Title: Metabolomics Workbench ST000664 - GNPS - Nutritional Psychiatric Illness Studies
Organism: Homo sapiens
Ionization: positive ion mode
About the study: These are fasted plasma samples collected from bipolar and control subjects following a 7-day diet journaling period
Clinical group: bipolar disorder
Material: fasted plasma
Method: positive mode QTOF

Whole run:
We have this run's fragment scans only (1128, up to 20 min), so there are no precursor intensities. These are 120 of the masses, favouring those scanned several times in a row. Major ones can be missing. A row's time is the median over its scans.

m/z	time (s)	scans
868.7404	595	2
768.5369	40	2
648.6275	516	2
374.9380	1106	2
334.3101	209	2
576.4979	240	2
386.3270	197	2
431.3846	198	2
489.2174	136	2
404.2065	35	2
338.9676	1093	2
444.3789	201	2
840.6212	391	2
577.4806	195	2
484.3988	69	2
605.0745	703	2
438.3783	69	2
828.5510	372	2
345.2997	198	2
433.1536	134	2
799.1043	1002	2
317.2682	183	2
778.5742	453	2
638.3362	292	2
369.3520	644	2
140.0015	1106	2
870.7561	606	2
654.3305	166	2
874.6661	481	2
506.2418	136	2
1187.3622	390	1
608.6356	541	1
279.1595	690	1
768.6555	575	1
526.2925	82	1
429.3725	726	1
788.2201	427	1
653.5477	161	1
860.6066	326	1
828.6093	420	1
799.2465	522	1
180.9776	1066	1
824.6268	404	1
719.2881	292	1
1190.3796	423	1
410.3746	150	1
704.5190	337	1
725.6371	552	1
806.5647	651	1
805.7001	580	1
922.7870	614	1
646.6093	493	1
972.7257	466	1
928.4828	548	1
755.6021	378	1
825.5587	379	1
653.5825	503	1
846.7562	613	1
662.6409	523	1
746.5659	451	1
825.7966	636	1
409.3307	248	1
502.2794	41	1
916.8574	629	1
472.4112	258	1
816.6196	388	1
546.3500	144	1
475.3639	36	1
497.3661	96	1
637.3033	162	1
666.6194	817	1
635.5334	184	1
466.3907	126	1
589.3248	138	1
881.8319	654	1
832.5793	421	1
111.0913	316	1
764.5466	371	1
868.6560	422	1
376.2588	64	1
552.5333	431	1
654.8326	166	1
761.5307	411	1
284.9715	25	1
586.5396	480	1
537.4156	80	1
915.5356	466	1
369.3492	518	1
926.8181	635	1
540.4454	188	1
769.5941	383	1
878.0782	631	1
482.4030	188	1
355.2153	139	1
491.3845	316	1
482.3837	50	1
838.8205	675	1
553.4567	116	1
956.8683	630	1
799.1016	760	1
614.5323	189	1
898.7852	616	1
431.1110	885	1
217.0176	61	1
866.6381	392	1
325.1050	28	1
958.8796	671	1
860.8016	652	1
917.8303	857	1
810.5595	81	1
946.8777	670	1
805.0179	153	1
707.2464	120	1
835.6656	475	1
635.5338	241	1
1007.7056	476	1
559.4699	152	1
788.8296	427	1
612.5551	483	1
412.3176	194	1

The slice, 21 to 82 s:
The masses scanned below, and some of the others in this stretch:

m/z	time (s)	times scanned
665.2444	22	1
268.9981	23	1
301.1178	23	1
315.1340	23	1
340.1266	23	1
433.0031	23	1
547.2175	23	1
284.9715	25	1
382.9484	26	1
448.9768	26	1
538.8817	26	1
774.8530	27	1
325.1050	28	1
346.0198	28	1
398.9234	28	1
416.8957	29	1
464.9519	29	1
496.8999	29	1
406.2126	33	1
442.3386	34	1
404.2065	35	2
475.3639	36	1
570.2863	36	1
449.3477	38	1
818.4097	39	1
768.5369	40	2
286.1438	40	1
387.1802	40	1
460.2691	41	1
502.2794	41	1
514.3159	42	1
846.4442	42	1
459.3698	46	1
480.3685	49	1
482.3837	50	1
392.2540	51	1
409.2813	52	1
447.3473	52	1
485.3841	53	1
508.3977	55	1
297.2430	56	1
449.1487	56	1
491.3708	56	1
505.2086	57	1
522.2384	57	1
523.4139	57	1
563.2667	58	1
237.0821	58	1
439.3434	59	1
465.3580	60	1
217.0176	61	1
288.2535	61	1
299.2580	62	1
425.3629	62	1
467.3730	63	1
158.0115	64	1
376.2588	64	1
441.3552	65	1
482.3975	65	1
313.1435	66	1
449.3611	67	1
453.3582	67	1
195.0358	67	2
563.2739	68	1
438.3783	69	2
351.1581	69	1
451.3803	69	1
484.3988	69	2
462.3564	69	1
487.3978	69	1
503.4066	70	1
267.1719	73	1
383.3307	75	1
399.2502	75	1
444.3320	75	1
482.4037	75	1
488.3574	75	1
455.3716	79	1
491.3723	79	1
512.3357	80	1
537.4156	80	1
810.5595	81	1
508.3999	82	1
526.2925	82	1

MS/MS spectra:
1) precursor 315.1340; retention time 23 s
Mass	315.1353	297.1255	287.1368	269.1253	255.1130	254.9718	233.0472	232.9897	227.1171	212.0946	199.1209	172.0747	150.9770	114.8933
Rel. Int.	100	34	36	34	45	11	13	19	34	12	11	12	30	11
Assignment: Ion C17H19N2O4+, likely [M+H]+ of C17H18N2O4; structure open. Estimated probability 0.90.
Fragment ions: 172.0747 = C11H10NO+ | 227.1171 = C14H15N2O+ loss of C3H4O3 | 255.1130 = C15H15N2O2+ loss of C2H4O2 | 297.1255 = C17H17N2O3+ loss of H2O | 315.1353 = C17H19N2O4+ (precursor)

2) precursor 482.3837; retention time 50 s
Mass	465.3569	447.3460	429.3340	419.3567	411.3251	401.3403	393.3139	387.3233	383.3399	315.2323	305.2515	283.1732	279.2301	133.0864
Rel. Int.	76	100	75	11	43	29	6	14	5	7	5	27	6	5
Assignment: Ion C28H52NO5+, likely [M+NH4]+ of C28H48O5; structure open. Estimated probability 0.83.
Fragment ions: 279.2301 = C18H31O2+ | 387.3233 = C26H43O2+ | 393.3139 = C28H41O+ | 401.3403 = C27H45O2+ | 411.3251 = C28H43O2+ | 429.3340 = C28H45O3+ loss of 2 H2O + NH3 | 447.3460 = C28H47O4+ loss of H2O + NH3 | 465.3569 = C28H49O5+ loss of NH3

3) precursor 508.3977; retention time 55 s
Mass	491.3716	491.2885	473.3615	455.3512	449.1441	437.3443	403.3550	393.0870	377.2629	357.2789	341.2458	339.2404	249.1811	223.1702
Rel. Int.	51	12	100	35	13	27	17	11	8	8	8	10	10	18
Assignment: Ion C30H54NO5+, likely [M+NH4]+ of C30H50O5; structure open. Estimated probability 0.94.
Fragment ions: 223.1702 = C14H23O2+ | 403.3550 = C27H47O2+ | 437.3443 = C30H45O2+ | 455.3512 = C30H47O3+ loss of 2 H2O + NH3 | 473.3615 = C30H49O4+ loss of H2O + NH3 | 491.3716 = C30H51O5+ loss of NH3

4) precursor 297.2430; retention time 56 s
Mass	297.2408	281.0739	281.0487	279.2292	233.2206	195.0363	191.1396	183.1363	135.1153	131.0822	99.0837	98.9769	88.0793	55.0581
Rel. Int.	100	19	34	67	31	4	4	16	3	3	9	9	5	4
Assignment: Composition C18H33O3+; not identified further. A better scan would help confirm this.

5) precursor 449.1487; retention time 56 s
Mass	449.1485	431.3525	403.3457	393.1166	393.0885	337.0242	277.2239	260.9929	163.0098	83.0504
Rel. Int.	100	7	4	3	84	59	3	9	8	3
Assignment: Tentative composition C19H31O8P2+. A better scan would help confirm this. Estimated probability 0.71.
Fragment ions: 260.9929 = C5H11O8P2+ | 337.0242 = C11H15O8P2+ | 393.0885 = C15H23O8P2+ loss of C4H8 | 449.1485 = C19H31O8P2+ (precursor)
Structure candidates for C19H30O8P2 [M+H]+, most likely first: CC(C)(C)c1ccc(OP2(=O)OCC3(COP(=O)(O)OC3)CO2)c(C(C)(C)C)c1 32% | other 68%

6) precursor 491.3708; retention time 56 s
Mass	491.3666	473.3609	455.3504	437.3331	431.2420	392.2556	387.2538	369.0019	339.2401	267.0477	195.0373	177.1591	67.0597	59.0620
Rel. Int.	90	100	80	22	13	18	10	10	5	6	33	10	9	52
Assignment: Comes out with scan 3, and the two masses fit one molecule, C30H50O5, as [M+NH4]+ there and [M+H]+ here. The ion is then C30H51O5+.
Fragment ions: 455.3504 = C30H47O3+ loss of 2 H2O | 473.3609 = C30H49O4+ loss of H2O

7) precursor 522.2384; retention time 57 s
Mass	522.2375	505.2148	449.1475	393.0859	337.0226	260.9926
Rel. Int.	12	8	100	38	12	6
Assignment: Ranked ion formulas (unconfirmed): C23H40NO10S+, score 0.22.

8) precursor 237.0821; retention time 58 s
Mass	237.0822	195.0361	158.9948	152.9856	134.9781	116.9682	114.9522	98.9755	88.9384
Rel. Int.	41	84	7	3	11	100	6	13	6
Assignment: Likely inorganic or metal-containing ion. Estimated probability 0.93.

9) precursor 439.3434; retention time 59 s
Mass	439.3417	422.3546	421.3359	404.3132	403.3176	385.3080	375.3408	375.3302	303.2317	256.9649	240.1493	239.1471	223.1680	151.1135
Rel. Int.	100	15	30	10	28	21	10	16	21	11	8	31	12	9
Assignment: Tentative composition C26H47O5+. A better scan would help confirm this.

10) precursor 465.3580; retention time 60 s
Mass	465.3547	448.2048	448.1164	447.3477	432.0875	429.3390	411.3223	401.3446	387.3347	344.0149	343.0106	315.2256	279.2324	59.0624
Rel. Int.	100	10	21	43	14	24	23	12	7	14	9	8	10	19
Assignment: Composition C28H49O5+; not identified further.

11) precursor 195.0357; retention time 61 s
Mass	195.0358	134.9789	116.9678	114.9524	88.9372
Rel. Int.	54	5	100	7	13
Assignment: Likely inorganic or metal-containing ion. Estimated probability 0.80.

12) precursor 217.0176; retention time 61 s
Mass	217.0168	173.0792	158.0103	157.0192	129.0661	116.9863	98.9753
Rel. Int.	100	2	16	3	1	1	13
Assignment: Reads as iron adduct ion (FeC10H11NO+). Estimated probability 0.55.

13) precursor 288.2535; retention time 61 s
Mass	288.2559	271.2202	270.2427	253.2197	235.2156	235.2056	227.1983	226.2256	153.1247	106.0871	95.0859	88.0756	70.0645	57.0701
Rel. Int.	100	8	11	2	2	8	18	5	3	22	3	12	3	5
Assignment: [M+H]+ of C16H33NO3; probably Lauryl diethanolamide, CCCCCCCCCCCC(=O)N(CCO)CCO or a near isomer. Estimated probability 0.87.
Fragment ions: 57.0701 = C4H9+ | 70.0645 = C4H8N+ | 88.0756 = C4H10NO+ | 95.0859 = C7H11+ | 106.0871 = C4H12NO2+ | 235.2056 = C16H27O+ loss of 2 H2O + NH3 | 270.2427 = C16H32NO2+ loss of H2O | 288.2559 = C16H34NO3+ (precursor)

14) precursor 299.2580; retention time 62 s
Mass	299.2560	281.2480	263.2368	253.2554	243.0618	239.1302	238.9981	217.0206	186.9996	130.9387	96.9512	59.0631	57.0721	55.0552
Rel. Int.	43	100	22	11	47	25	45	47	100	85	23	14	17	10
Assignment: Tentative composition C18H35O3+. Some main peaks are unassigned, so the spectrum may be mixed.

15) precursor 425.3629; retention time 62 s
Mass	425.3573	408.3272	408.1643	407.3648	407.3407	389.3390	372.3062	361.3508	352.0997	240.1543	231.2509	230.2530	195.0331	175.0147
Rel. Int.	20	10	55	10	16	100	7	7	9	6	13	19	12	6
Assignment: Tentative composition C26H49O4+.

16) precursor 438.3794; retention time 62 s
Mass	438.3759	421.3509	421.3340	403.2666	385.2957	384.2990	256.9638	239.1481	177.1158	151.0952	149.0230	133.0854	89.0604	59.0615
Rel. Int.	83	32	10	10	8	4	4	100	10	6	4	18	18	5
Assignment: Ion C23H52NO6+, likely [M+NH4]+ of C23H48O6; structure open. Estimated probability 0.89. Class: Organooxygen compounds. A better scan would help confirm this.
Fragment ions: 239.1481 = C10H23O6+ | 421.3509 = C23H49O6+ loss of NH3 | 438.3759 = C23H52NO6+ (precursor)
Structure candidates for C23H48O6 [M+NH4]+, most likely first: 2-[2-[2-[2-(2-tridecoxyethoxy)ethoxy]ethoxy]ethoxy]ethanol, CCCCCCCCCCCCCOCCOCCOCCOCCOCCO 41% | other 59%

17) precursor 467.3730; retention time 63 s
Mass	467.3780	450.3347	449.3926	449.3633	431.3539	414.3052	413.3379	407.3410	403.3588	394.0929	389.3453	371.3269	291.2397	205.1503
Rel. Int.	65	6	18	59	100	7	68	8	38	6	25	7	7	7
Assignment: Tentative composition C28H51O5+. A better scan would help confirm this. Estimated probability 0.83.
Fragment ions: 403.3588 = C27H47O2+ loss of CH2O2 + H2O | 431.3539 = C28H47O3+ loss of 2 H2O | 449.3633 = C28H49O4+ loss of H2O | 467.3780 = C28H51O5+ (precursor)

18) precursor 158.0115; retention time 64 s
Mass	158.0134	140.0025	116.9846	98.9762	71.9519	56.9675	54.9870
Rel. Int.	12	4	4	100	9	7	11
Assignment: Likely inorganic or metal-containing ion. Estimated probability 0.80.

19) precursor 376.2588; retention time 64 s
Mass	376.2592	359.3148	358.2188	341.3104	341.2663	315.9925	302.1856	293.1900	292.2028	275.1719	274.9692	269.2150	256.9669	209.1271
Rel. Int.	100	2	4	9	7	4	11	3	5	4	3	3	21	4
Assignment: Tentative composition C21H34N3O3+. The call may need more than this one scan.

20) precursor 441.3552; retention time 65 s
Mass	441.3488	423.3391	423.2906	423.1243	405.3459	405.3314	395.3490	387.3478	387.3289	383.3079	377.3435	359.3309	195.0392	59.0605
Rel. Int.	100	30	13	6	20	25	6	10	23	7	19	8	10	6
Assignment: Precursor loses CH2O2 to 395.3490. Small ions: 59.0605 C2H7N2+.

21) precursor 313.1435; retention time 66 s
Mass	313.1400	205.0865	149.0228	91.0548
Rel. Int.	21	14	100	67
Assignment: [M+H]+ of C19H20O4; probably Benzyl butyl phthalate, CCCCOC(=O)c1ccccc1C(=O)OCc1ccccc1 or a near isomer. Estimated probability 0.81. Class: Benzene and substituted derivatives.
Fragment ions: 91.0548 = C7H7+ | 149.0228 = C8H5O3+ | 205.0865 = C12H13O3+ | 313.1400 = C19H21O4+ (precursor)
Structure candidates for C19H20O4 [M+H]+, most likely first: Benzyl butyl phthalate, CCCCOC(=O)c1ccccc1C(=O)OCc1ccccc1 46% | other 54%

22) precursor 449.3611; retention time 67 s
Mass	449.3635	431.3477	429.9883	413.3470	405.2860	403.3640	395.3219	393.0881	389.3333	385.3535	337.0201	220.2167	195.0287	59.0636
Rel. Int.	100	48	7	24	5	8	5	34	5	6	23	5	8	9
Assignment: Tentative composition C28H49O4+. Another ion of the same compound would help confirm this.

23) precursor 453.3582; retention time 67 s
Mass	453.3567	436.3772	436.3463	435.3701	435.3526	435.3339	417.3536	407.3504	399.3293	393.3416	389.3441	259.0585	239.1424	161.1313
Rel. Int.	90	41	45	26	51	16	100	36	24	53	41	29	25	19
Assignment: Tentative composition C27H49O5+.

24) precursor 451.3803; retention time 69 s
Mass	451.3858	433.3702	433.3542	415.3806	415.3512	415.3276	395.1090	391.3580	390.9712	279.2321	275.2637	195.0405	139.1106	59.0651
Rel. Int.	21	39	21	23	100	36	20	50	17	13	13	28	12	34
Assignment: Precursor loses H2O to 433.3702, C2H4O2 to 391.3580.

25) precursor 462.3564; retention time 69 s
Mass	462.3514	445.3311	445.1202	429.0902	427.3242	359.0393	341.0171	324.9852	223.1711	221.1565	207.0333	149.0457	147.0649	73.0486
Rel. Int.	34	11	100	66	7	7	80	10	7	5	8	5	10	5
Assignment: Composition C28H48NO4+; not identified further. A better scan would help confirm this. Some main peaks are unassigned, so the spectrum may be mixed.

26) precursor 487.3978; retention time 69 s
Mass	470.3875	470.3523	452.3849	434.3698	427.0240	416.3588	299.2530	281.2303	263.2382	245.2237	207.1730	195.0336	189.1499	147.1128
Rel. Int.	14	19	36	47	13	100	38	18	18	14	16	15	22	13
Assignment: Tentative composition C28H55O6+. A better scan would help confirm this.

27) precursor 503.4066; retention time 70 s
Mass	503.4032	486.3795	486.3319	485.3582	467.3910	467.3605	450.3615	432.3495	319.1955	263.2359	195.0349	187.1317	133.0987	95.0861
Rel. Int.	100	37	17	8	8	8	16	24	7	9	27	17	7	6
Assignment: Precursor loses NH3 to 486.3795. Small ions: 95.0861 C7H11+.

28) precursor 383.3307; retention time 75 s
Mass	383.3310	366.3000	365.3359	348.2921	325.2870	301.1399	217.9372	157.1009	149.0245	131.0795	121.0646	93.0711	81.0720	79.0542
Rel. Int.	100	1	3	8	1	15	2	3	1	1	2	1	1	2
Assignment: Tentative composition C27H43O+.

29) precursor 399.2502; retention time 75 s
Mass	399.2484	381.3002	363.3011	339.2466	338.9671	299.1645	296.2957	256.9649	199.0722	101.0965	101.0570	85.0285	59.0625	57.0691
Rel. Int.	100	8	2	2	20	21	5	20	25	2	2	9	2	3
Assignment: [M+H]+ of C18H39O7P; best candidate, uncertain: Tri(butoxyethyl)phosphate, CCCCOCCOP(=O)(OCCOCCCC)OCCOCCCC. Estimated probability 0.64.
Fragment ions: 57.0691 = C4H9+ | 85.0285 = C4H5O2+ | 101.0965 = C6H13O+ | 199.0722 = C6H16O5P+ | 299.1645 = C12H28O6P+ | 399.2484 = C18H40O7P+ (precursor)
Structure candidates for C18H39O7P [M+H]+, most likely first: Tri(butoxyethyl)phosphate, CCCCOCCOP(=O)(OCCOCCCC)OCCOCCCC 64% | other 36%

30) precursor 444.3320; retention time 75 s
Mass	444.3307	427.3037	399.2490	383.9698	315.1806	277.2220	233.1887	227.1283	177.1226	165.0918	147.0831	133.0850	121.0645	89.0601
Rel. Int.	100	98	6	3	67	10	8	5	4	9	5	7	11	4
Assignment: Likely CC(C)(C)CC(C)(C)c1ccc(OCCOCCOCCOCCOCCO)cc1 (C24H42O6, [M+NH4]+). Estimated probability 0.77.
Fragment ions: 121.0645 = C8H9O+ | 165.0918 = C10H13O2+ | 227.1283 = C12H19O4+ | 233.1887 = C16H25O+ from *CCOc1ccc(C(C)(C)CC(C)(C)C)cc1 | 315.1806 = C16H27O6+ from *c1ccc(OCCOCCOCCOCCOCCO)cc1 | 427.3037 = C24H43O6+ loss of NH3 | 444.3307 = C24H46NO6+ (precursor)
Structure candidates for C24H42O6 [M+NH4]+, most likely first: CC(C)(C)CC(C)(C)c1ccc(OCCOCCOCCOCCOCCO)cc1 77% | other 23%

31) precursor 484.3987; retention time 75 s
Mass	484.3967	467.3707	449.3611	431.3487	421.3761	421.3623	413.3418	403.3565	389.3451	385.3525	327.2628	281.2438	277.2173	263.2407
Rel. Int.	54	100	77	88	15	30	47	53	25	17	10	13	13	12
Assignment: Tentative composition C28H54NO5+. Estimated probability 0.69.
Fragment ions: 389.3451 = C26H45O2+ | 403.3565 = C27H47O2+ | 413.3418 = C28H45O2+ | 431.3487 = C28H47O3+ loss of 2 H2O + NH3 | 449.3611 = C28H49O4+ loss of H2O + NH3 | 467.3707 = C28H51O5+ loss of NH3 | 484.3967 = C28H54NO5+ (precursor)

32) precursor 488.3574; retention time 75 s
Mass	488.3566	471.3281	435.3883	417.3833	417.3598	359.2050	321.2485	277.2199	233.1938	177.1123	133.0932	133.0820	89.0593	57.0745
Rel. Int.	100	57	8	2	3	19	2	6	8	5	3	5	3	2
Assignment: Likely CC(C)(C)CC(C)(C)c1ccc(OCCOCCOCCOCCOCCOCCO)cc1 (C26H46O7, [M+NH4]+). Estimated probability 0.77. Class: Benzene and substituted derivatives.
Fragment ions: 359.2050 = C18H31O7+ from *c1ccc(OCCOCCOCCOCCOCCOCCO)cc1 | 417.3598 = C24H49O5+ loss of C2HNO2 | 471.3281 = C26H47O7+ loss of NH3 | 488.3566 = C26H50NO7+ (precursor)
Structure candidates for C26H46O7 [M+NH4]+, most likely first: CC(C)(C)CC(C)(C)c1ccc(OCCOCCOCCOCCOCCOCCO)cc1 77% | other 23%

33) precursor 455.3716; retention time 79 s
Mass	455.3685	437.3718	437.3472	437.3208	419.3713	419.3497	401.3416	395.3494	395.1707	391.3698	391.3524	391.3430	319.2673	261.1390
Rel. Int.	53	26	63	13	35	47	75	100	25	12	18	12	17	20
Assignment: Precursor loses 2 H2O to 419.3497, 3 H2O to 401.3416, C2H4O2 to 395.3494.

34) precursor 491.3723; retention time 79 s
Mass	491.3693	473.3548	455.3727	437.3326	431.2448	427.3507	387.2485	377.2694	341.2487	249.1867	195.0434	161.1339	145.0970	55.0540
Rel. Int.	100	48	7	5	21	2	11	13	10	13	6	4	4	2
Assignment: Tentative composition C30H51O5+. A better scan would help confirm this.

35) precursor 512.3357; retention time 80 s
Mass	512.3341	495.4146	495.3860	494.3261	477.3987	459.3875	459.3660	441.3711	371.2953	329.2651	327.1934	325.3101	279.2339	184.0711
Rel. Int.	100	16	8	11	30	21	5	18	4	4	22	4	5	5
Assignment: Tentative composition C24H51NO8P+. A better scan would help confirm this.

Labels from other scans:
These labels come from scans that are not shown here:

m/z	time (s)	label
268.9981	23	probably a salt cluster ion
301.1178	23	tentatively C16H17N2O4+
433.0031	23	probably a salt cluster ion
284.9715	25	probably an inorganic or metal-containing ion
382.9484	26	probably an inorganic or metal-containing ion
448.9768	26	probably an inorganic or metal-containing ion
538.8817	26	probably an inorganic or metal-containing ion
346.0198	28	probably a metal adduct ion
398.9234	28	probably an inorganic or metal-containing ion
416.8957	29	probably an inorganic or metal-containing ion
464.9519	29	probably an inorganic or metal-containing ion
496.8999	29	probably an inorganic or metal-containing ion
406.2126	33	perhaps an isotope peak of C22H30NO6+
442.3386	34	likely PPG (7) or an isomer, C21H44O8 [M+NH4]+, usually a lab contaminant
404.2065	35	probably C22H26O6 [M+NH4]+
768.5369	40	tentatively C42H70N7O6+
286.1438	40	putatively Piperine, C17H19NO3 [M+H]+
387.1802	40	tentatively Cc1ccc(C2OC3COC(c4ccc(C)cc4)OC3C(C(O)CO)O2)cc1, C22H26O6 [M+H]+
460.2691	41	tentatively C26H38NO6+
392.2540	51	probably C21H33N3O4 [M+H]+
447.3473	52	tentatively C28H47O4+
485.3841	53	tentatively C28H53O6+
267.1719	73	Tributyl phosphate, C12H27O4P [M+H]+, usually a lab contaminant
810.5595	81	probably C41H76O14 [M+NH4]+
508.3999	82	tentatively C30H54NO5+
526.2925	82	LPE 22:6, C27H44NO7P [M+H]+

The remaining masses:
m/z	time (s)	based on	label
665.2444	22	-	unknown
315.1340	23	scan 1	probably C17H18N2O4 [M+H]+
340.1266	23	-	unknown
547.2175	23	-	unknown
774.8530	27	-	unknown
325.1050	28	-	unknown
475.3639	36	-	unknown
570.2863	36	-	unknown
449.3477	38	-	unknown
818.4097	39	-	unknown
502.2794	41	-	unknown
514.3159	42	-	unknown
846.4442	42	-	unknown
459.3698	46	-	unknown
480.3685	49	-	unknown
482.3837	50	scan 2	probably C28H48O5 [M+NH4]+
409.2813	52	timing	probably [M+NH4]+ of the molecule that gives 392.2540 (C21H33N3O4)
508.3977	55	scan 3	probably C30H50O5 [M+NH4]+
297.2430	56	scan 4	probably C18H33O3+
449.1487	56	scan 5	tentatively C19H31O8P2+
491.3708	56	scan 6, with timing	probably [M+H]+ of the molecule that gives 508.3977 (C30H50O5)
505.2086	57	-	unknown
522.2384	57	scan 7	unknown
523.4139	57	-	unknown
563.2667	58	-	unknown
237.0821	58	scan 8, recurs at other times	probably an inorganic or metal-containing ion (perhaps background, or a peak's tail)
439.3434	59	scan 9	tentatively C26H47O5+
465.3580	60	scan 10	probably C28H49O5+
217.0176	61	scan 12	probably an iron adduct ion
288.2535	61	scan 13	likely Lauryl diethanolamide or an isomer, C16H33NO3 [M+H]+, usually a lab contaminant
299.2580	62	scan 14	tentatively C18H35O3+ (the spectrum may be mixed)
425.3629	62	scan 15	tentatively C26H49O4+
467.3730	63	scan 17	tentatively C28H51O5+
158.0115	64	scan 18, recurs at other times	probably an inorganic or metal-containing ion (perhaps background, or a peak's tail)
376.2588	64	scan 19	tentatively C21H34N3O3+
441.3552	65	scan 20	unknown
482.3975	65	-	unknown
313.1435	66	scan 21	likely Benzyl butyl phthalate or an isomer, C19H20O4 [M+H]+, usually a lab contaminant
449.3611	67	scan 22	tentatively C28H49O4+
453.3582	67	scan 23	tentatively C27H49O5+
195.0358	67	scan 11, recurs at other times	probably an inorganic or metal-containing ion (perhaps background, or a peak's tail)
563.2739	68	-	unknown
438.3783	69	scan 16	probably C23H48O6 [M+NH4]+
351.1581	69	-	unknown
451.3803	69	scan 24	unknown
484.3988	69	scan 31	tentatively C28H54NO5+
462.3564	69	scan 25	probably C28H48NO4+ (the spectrum may be mixed)
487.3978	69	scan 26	tentatively C28H55O6+
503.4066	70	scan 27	unknown
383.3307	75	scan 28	tentatively C27H43O+
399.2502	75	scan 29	tentatively Tri(butoxyethyl)phosphate, C18H39O7P [M+H]+, usually a lab contaminant
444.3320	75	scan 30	likely CC(C)(C)CC(C)(C)c1ccc(OCCOCCOCCOCCOCCO)cc1, C24H42O6 [M+NH4]+, usually a lab contaminant
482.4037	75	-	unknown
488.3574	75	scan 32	likely CC(C)(C)CC(C)(C)c1ccc(OCCOCCOCCOCCOCCOCCO)cc1, C26H46O7 [M+NH4]+, usually a lab contaminant
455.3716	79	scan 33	unknown
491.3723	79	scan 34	tentatively C30H51O5+
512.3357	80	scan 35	tentatively C24H51NO8P+
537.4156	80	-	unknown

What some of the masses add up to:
- At 51 s, 2 masses probably come from one molecule, C21H33N3O4: 392.2540 [M+H]+ and 409.2813 [M+NH4]+.
- At 55 s, 2 masses probably come from one molecule, C30H50O5: 508.3977 [M+NH4]+ and 491.3708 [M+H]+.